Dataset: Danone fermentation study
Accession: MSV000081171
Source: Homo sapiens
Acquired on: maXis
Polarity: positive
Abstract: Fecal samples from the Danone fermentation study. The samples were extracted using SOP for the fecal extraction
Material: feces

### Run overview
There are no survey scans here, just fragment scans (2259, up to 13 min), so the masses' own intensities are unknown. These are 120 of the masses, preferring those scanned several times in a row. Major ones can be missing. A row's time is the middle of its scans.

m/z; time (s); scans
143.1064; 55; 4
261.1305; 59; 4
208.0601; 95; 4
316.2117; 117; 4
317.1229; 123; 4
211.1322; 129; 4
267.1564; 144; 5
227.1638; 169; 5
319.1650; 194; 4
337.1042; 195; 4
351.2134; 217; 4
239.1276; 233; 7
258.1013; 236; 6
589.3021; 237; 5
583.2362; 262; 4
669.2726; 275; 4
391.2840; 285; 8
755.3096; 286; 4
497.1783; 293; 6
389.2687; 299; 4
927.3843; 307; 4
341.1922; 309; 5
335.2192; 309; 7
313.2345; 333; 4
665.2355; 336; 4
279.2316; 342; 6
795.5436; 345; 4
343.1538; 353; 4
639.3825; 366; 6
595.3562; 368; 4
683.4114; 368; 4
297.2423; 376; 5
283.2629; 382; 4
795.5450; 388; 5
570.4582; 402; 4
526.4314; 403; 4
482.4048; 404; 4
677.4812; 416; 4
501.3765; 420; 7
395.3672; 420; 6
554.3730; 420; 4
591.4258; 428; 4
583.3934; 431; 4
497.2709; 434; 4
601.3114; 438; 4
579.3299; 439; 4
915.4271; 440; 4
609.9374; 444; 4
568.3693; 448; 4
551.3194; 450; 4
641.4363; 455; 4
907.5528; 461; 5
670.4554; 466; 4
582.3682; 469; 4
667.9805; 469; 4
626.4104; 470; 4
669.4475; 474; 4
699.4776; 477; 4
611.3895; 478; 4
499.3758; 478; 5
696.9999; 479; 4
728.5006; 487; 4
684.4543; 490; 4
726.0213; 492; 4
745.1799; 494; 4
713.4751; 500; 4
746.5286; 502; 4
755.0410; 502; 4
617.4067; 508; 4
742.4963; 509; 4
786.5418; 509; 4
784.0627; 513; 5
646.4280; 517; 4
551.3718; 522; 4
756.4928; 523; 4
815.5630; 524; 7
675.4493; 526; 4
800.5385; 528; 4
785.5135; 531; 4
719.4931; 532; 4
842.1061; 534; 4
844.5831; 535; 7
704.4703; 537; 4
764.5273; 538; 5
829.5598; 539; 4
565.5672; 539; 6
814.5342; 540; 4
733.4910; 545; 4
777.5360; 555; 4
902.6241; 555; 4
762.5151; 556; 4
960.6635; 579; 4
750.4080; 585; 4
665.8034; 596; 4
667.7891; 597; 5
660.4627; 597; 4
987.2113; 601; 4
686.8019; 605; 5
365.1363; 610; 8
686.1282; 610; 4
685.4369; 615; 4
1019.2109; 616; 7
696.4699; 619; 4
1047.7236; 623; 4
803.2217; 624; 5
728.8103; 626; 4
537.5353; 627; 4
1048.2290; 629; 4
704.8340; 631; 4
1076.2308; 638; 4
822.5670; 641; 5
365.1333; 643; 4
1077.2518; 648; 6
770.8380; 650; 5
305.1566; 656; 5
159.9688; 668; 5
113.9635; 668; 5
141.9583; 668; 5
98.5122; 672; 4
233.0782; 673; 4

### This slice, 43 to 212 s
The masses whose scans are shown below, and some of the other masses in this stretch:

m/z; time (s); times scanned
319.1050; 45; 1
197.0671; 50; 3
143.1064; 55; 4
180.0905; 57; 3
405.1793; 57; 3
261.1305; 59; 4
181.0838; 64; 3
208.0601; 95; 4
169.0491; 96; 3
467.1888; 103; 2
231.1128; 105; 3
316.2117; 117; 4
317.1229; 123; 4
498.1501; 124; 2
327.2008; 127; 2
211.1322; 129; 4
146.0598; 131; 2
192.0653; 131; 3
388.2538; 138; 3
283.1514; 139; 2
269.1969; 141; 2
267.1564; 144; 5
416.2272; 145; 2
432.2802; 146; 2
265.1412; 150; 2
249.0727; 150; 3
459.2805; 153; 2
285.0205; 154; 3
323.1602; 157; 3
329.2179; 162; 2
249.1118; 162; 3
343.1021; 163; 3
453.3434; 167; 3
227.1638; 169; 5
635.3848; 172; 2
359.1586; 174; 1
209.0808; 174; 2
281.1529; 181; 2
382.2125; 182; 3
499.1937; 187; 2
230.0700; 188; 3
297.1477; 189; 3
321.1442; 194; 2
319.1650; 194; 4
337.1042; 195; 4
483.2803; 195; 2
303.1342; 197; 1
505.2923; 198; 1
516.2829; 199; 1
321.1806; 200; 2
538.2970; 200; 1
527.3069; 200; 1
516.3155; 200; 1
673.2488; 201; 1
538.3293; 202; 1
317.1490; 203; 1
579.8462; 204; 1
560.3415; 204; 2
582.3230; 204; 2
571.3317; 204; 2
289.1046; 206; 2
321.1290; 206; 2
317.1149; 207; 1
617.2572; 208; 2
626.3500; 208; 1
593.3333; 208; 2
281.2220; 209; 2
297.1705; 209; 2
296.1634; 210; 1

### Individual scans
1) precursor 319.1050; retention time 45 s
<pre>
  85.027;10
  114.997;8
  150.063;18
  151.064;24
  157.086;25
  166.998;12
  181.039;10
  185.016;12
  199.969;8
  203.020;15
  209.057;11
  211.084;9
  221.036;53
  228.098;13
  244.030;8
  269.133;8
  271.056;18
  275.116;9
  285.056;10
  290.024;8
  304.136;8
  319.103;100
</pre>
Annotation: Precursor loses CO2 to 275.116. Ranked ion formulas (unconfirmed): C12H20N2O6P+ 0.17.

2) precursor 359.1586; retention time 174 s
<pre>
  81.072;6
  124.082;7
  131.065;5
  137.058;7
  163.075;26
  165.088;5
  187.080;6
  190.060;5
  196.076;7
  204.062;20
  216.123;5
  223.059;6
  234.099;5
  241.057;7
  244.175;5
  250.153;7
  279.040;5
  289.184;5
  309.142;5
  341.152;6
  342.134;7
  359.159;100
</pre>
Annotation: Precursor loses NH3 to 342.134.

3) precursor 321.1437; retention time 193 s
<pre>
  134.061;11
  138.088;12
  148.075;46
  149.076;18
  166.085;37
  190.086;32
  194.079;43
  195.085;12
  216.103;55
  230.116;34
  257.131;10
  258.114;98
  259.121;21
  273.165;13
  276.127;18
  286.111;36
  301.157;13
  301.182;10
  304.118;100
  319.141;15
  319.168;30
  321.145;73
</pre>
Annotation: Composition C16H21N2O5+; not identified further. This scan alone may not settle the call.

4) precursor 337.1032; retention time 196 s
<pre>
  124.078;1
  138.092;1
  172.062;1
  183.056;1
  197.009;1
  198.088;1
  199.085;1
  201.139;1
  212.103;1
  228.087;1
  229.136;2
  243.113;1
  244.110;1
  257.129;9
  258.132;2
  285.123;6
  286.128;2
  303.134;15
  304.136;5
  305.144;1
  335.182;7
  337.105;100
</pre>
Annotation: Tentative composition C18H18NaO5+. This scan alone may not settle the call.

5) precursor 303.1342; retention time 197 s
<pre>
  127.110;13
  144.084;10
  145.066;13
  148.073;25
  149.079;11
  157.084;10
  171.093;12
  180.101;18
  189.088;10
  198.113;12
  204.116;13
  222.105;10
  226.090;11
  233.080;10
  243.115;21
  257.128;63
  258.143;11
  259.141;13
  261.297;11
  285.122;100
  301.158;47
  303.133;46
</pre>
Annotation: Ion C16H19N2O4+, likely [M+H]+ of C16H18N2O4; structure open. Estimated probability 0.86.
Peaks:
  303.133 = precursor
  285.122 = C16H17N2O3+ loss of H2O
  257.128 = C15H17N2O2+ loss of CH2O2
  233.080 = C13H13O4+ loss of C3H6N2
  198.113 = C10H16NO3+ loss of C6H3NO
  180.101 = C10H14NO2+ loss of C6H5NO2

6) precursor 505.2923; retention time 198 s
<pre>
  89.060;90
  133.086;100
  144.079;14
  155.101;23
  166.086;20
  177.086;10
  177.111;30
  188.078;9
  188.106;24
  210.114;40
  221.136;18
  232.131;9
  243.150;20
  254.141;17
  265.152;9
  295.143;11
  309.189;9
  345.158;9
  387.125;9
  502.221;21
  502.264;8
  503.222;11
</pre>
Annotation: Fragments with one fitting formula: 133.086 C6H13O3+, 89.060 C4H9O2+.

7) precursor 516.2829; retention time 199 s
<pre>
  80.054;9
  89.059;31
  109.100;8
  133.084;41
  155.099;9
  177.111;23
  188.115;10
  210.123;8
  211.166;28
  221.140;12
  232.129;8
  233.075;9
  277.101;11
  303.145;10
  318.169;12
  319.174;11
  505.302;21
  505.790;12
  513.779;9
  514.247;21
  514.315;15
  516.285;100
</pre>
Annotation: Fragments with one fitting formula: 89.059 C4H9O2+.

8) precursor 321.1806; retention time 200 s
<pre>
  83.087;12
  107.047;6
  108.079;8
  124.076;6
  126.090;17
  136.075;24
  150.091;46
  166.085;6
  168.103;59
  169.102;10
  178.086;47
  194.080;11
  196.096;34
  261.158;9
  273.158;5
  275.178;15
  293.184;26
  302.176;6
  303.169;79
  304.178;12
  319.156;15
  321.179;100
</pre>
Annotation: Precursor loses H2O to 303.169, C2H4O2 to 261.158. Fragments with one fitting formula: 169.102 C13H13+, 124.076 C7H10NO+.

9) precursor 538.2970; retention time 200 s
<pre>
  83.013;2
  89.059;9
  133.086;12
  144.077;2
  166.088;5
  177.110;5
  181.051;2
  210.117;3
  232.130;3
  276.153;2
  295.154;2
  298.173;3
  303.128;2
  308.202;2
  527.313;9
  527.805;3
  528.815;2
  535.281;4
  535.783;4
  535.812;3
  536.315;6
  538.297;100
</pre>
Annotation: Tentative composition C26H45NNaO9+. This ion alone may not settle the call.

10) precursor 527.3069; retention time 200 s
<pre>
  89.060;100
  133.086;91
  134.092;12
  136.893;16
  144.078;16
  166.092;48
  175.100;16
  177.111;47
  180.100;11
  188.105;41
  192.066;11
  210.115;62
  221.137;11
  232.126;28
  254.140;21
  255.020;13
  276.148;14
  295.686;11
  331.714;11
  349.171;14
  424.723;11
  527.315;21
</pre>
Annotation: Tentative composition C24H47O12+. This scan alone may not settle the call. Estimated probability 0.79.
Peaks:
  232.126 = C18H16+•
  177.111 = C8H17O4+
  133.086 = C6H13O3+
  89.060 = C4H9O2+
Chance of each structure for C24H46O12 [M+H]+:
  C#COCCOCCOCCOCCOCCOCCOCCOCCOCCOCCOCCO 10%
  C=C(C)C(=O)OCCOCCOCCOCCOCCOCCOCCOCCOCCOCCO 5%
  none of these 85%

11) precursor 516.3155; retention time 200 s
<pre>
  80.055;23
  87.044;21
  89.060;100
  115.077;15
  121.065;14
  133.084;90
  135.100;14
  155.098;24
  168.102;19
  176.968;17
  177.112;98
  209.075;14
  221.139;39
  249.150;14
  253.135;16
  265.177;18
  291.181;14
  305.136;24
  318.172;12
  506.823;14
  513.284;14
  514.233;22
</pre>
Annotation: Tentative composition C26H46NO9+.

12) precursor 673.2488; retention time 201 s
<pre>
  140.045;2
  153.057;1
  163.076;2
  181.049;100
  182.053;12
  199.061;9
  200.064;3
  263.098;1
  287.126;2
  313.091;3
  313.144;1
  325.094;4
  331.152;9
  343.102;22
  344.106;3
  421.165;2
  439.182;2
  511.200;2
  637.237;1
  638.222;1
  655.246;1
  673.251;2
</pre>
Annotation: Tentative composition C34H41O14+. Estimated probability 0.88.
Peaks:
  673.251 = precursor
  343.102 = C15H19O9+
  331.152 = C19H23O5+
  199.061 = C9H11O5+
  181.049 = C9H9O4+

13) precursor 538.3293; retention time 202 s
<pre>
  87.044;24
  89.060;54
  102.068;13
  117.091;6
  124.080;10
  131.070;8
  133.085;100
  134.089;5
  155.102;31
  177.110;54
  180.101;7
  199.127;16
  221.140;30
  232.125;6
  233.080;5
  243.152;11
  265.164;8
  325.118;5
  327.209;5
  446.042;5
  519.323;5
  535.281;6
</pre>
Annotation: Fragments with one fitting formula: 89.060 C4H9O2+, 87.044 C4H7O2+.

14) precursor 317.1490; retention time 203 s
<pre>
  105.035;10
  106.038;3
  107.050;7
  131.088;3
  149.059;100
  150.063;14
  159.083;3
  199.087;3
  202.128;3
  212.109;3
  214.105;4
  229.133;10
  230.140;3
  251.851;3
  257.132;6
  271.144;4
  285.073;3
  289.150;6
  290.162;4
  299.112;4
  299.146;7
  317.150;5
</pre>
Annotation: Ion C17H21N2O4+, likely [M+H]+ of C17H20N2O4; structure open. This scan alone may not settle the call. Estimated probability 0.77.
Peaks:
  317.150 = precursor
  271.144 = C16H19N2O2+ loss of CH2O2
  229.133 = C14H17N2O+ loss of C3H4O3
  149.059 = C9H9O2+ loss of C8H12N2O2
  107.050 = C7H7O+

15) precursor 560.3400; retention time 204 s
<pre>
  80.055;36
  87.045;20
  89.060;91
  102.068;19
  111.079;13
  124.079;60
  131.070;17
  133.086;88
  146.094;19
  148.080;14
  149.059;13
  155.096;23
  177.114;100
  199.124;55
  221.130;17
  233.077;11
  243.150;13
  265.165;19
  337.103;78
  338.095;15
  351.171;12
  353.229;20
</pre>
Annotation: Tentative composition C28H50NO10+. This scan alone may not settle the call.

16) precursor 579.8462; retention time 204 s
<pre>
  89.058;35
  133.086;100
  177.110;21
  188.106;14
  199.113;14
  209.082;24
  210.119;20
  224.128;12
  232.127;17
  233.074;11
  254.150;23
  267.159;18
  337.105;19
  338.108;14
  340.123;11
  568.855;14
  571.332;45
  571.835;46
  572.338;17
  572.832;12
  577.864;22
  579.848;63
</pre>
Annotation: Fragments with one fitting formula: 133.086 C6H13O3+.

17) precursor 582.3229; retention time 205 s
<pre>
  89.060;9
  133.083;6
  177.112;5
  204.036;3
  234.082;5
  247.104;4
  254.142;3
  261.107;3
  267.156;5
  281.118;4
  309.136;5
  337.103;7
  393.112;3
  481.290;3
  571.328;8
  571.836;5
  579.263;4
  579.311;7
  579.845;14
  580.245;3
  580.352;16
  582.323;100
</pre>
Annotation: Tentative composition C28H49NNaO10+. This ion alone may not settle the call.

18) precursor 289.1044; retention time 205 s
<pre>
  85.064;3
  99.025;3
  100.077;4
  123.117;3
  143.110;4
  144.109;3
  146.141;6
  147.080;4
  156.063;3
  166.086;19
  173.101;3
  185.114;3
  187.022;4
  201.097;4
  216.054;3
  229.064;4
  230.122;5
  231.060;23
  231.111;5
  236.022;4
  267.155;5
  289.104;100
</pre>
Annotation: Tentative composition C14H18NaO5+. This scan alone may not settle the call.

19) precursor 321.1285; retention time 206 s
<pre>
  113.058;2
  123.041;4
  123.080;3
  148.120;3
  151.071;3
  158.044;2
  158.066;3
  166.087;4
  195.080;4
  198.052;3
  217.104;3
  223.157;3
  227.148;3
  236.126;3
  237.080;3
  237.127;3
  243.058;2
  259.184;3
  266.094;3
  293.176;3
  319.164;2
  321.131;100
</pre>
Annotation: Tentative composition C15H22NaO6+. This scan alone may not settle the call.

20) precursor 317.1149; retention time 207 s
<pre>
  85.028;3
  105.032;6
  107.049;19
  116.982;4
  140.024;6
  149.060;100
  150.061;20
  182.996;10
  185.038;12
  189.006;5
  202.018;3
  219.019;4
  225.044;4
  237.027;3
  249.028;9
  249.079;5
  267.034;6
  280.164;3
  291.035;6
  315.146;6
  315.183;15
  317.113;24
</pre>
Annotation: Ion C15H22ClO5+, likely [M+H]+ of C15H21ClO5; structure open. This scan alone may not settle the call. Estimated probability 0.79.
Peaks:
  317.113 = precursor
  149.060 = C9H9O2+ loss of C6H13ClO3
  107.049 = C7H7O+
Chance of each structure for C15H21ClO5 [M+H]+:
  2-[2-[2-(2-chloroethoxy)ethoxy]ethoxy]ethyl benzoate, O=C(OCCOCCOCCOCCCl)c1ccccc1 (in silico) 10%
  none of these 90%

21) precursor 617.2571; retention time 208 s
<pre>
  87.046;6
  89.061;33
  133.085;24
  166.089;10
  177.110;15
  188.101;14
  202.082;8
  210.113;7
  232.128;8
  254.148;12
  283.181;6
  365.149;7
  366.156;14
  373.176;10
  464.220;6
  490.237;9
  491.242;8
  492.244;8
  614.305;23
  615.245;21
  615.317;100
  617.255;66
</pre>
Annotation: Tentative composition C30H42NaO12+. This scan alone may not settle the call.

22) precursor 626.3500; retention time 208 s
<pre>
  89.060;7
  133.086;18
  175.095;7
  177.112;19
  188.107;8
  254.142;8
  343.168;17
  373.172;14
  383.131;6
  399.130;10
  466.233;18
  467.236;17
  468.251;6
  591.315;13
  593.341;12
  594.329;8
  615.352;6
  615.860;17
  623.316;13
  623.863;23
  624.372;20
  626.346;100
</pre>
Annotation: Precursor loses H2O + NH3 to 591.315. Fragments with one fitting formula: 89.060 C4H9O2+.

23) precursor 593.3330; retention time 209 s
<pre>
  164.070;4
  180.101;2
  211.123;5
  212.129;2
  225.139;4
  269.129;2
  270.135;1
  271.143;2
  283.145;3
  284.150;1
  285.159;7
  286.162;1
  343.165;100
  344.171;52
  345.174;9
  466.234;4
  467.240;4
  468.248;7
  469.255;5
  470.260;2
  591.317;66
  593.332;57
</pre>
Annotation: Ion C33H45N4O6+, likely [M+H]+ of C33H44N4O6; structure open. Estimated probability 0.85.
Peaks:
  593.332 = precursor
  468.248 = C26H34N3O5+ loss of C7H11NO
  344.171 = C14H24N4O6+•
  343.165 = C19H23N2O4+
  285.159 = C17H21N2O2+
  211.123 = C14H15N2+
Chance of each structure for C33H44N4O6 [M+H]+:
  CCC1=C(C)C(=O)NC1CC1=NC(=Cc2[nH]c(CC3NC(=O)C(CC)C3C)c(C)c2CCC(=O)O)C(CCC(=O)O)=C1C (in silico) 12%
  CCC=C(C)C(Cc1[nH]c(C=C2N=C(CC3NC(=O)C(C)=C3CC)C(C)=C2CCC(=O)O)c(CCC(=O)O)c1C)NC=O 4%
  none of these 84%

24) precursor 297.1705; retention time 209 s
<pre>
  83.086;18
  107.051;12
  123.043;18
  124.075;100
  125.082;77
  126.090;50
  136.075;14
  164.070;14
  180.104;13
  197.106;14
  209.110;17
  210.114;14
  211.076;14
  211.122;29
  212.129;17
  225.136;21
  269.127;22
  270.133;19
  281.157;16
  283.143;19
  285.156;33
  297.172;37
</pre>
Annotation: Fragments with one fitting formula: 83.086 C6H11+. Ranked ion formulas (unconfirmed): C17H21N4O+ 0.21.

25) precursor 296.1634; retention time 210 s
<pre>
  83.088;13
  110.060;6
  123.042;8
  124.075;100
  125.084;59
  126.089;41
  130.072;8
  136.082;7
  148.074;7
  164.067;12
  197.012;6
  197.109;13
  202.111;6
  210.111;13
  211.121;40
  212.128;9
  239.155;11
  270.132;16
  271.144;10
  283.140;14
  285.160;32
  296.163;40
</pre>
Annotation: Tentative composition C19H22NO2+. This scan alone may not settle the call. Much of the strong signal is not assigned to this ion.

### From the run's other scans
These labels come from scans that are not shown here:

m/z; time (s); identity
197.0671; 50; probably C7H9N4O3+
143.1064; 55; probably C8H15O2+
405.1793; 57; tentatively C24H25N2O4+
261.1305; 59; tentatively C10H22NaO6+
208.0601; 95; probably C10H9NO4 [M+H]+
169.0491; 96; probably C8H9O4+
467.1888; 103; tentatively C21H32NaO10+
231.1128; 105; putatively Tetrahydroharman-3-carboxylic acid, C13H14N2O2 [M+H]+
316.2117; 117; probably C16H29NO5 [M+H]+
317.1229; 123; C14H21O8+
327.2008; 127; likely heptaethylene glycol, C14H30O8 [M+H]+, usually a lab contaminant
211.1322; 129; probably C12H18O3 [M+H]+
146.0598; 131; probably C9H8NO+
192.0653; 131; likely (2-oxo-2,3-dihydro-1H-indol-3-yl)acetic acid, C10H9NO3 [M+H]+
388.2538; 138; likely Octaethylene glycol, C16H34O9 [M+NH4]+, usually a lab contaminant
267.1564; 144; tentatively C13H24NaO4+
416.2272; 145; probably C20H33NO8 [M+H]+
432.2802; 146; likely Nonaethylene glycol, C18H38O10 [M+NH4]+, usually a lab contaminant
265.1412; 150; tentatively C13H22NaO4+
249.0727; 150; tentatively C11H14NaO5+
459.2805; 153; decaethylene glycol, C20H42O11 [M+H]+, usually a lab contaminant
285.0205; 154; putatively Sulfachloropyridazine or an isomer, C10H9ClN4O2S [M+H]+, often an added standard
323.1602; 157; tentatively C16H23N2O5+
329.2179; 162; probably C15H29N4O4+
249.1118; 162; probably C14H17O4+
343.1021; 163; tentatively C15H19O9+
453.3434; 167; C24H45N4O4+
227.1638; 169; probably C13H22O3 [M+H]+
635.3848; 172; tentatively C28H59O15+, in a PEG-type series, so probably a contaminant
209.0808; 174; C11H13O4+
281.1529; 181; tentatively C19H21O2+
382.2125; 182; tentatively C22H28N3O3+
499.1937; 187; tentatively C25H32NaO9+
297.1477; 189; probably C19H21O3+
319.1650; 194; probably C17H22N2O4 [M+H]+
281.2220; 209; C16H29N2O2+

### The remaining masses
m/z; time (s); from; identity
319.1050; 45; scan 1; unlabelled
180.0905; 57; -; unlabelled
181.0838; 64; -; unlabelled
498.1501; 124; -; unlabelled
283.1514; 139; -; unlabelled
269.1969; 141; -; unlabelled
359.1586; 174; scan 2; unlabelled
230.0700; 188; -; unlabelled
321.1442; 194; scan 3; probably C16H21N2O5+
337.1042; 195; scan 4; tentatively C18H18NaO5+
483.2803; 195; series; likely an ethoxylated polymer, in a series 44.026 Da apart in neutral mass
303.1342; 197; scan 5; probably C16H18N2O4 [M+H]+
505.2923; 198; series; likely an ethoxylated polymer, in a series 44.026 Da apart in neutral mass
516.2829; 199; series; likely an ethoxylated polymer, in a series 44.026 Da apart in neutral mass
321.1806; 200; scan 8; unlabelled
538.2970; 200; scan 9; tentatively C26H45NNaO9+, in a PEG-type series, so probably a contaminant
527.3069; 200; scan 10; tentatively C24H47O12+, in a PEG-type series, so probably a contaminant
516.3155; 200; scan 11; tentatively C26H46NO9+, in a PEG-type series, so probably a contaminant
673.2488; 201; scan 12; tentatively C34H41O14+
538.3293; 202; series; likely an ethoxylated polymer, in a series 44.026 Da apart in neutral mass
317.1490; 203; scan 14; probably C17H20N2O4 [M+H]+
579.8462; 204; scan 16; unlabelled
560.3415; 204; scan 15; tentatively C28H50NO10+, in a PEG-type series, so probably a contaminant
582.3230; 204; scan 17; tentatively C28H49NNaO10+, in a PEG-type series, so probably a contaminant
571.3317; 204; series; likely an ethoxylated polymer, in a series 44.026 Da apart in neutral mass
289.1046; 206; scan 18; tentatively C14H18NaO5+
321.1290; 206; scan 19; tentatively C15H22NaO6+
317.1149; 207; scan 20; probably C15H21ClO5 [M+H]+
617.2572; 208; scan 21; tentatively C30H42NaO12+
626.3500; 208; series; likely an ethoxylated polymer, in a series 44.026 Da apart in neutral mass
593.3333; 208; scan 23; probably C33H44N4O6 [M+H]+
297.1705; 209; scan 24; unlabelled
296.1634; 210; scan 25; tentatively C19H22NO2+ (the spectrum may be mixed)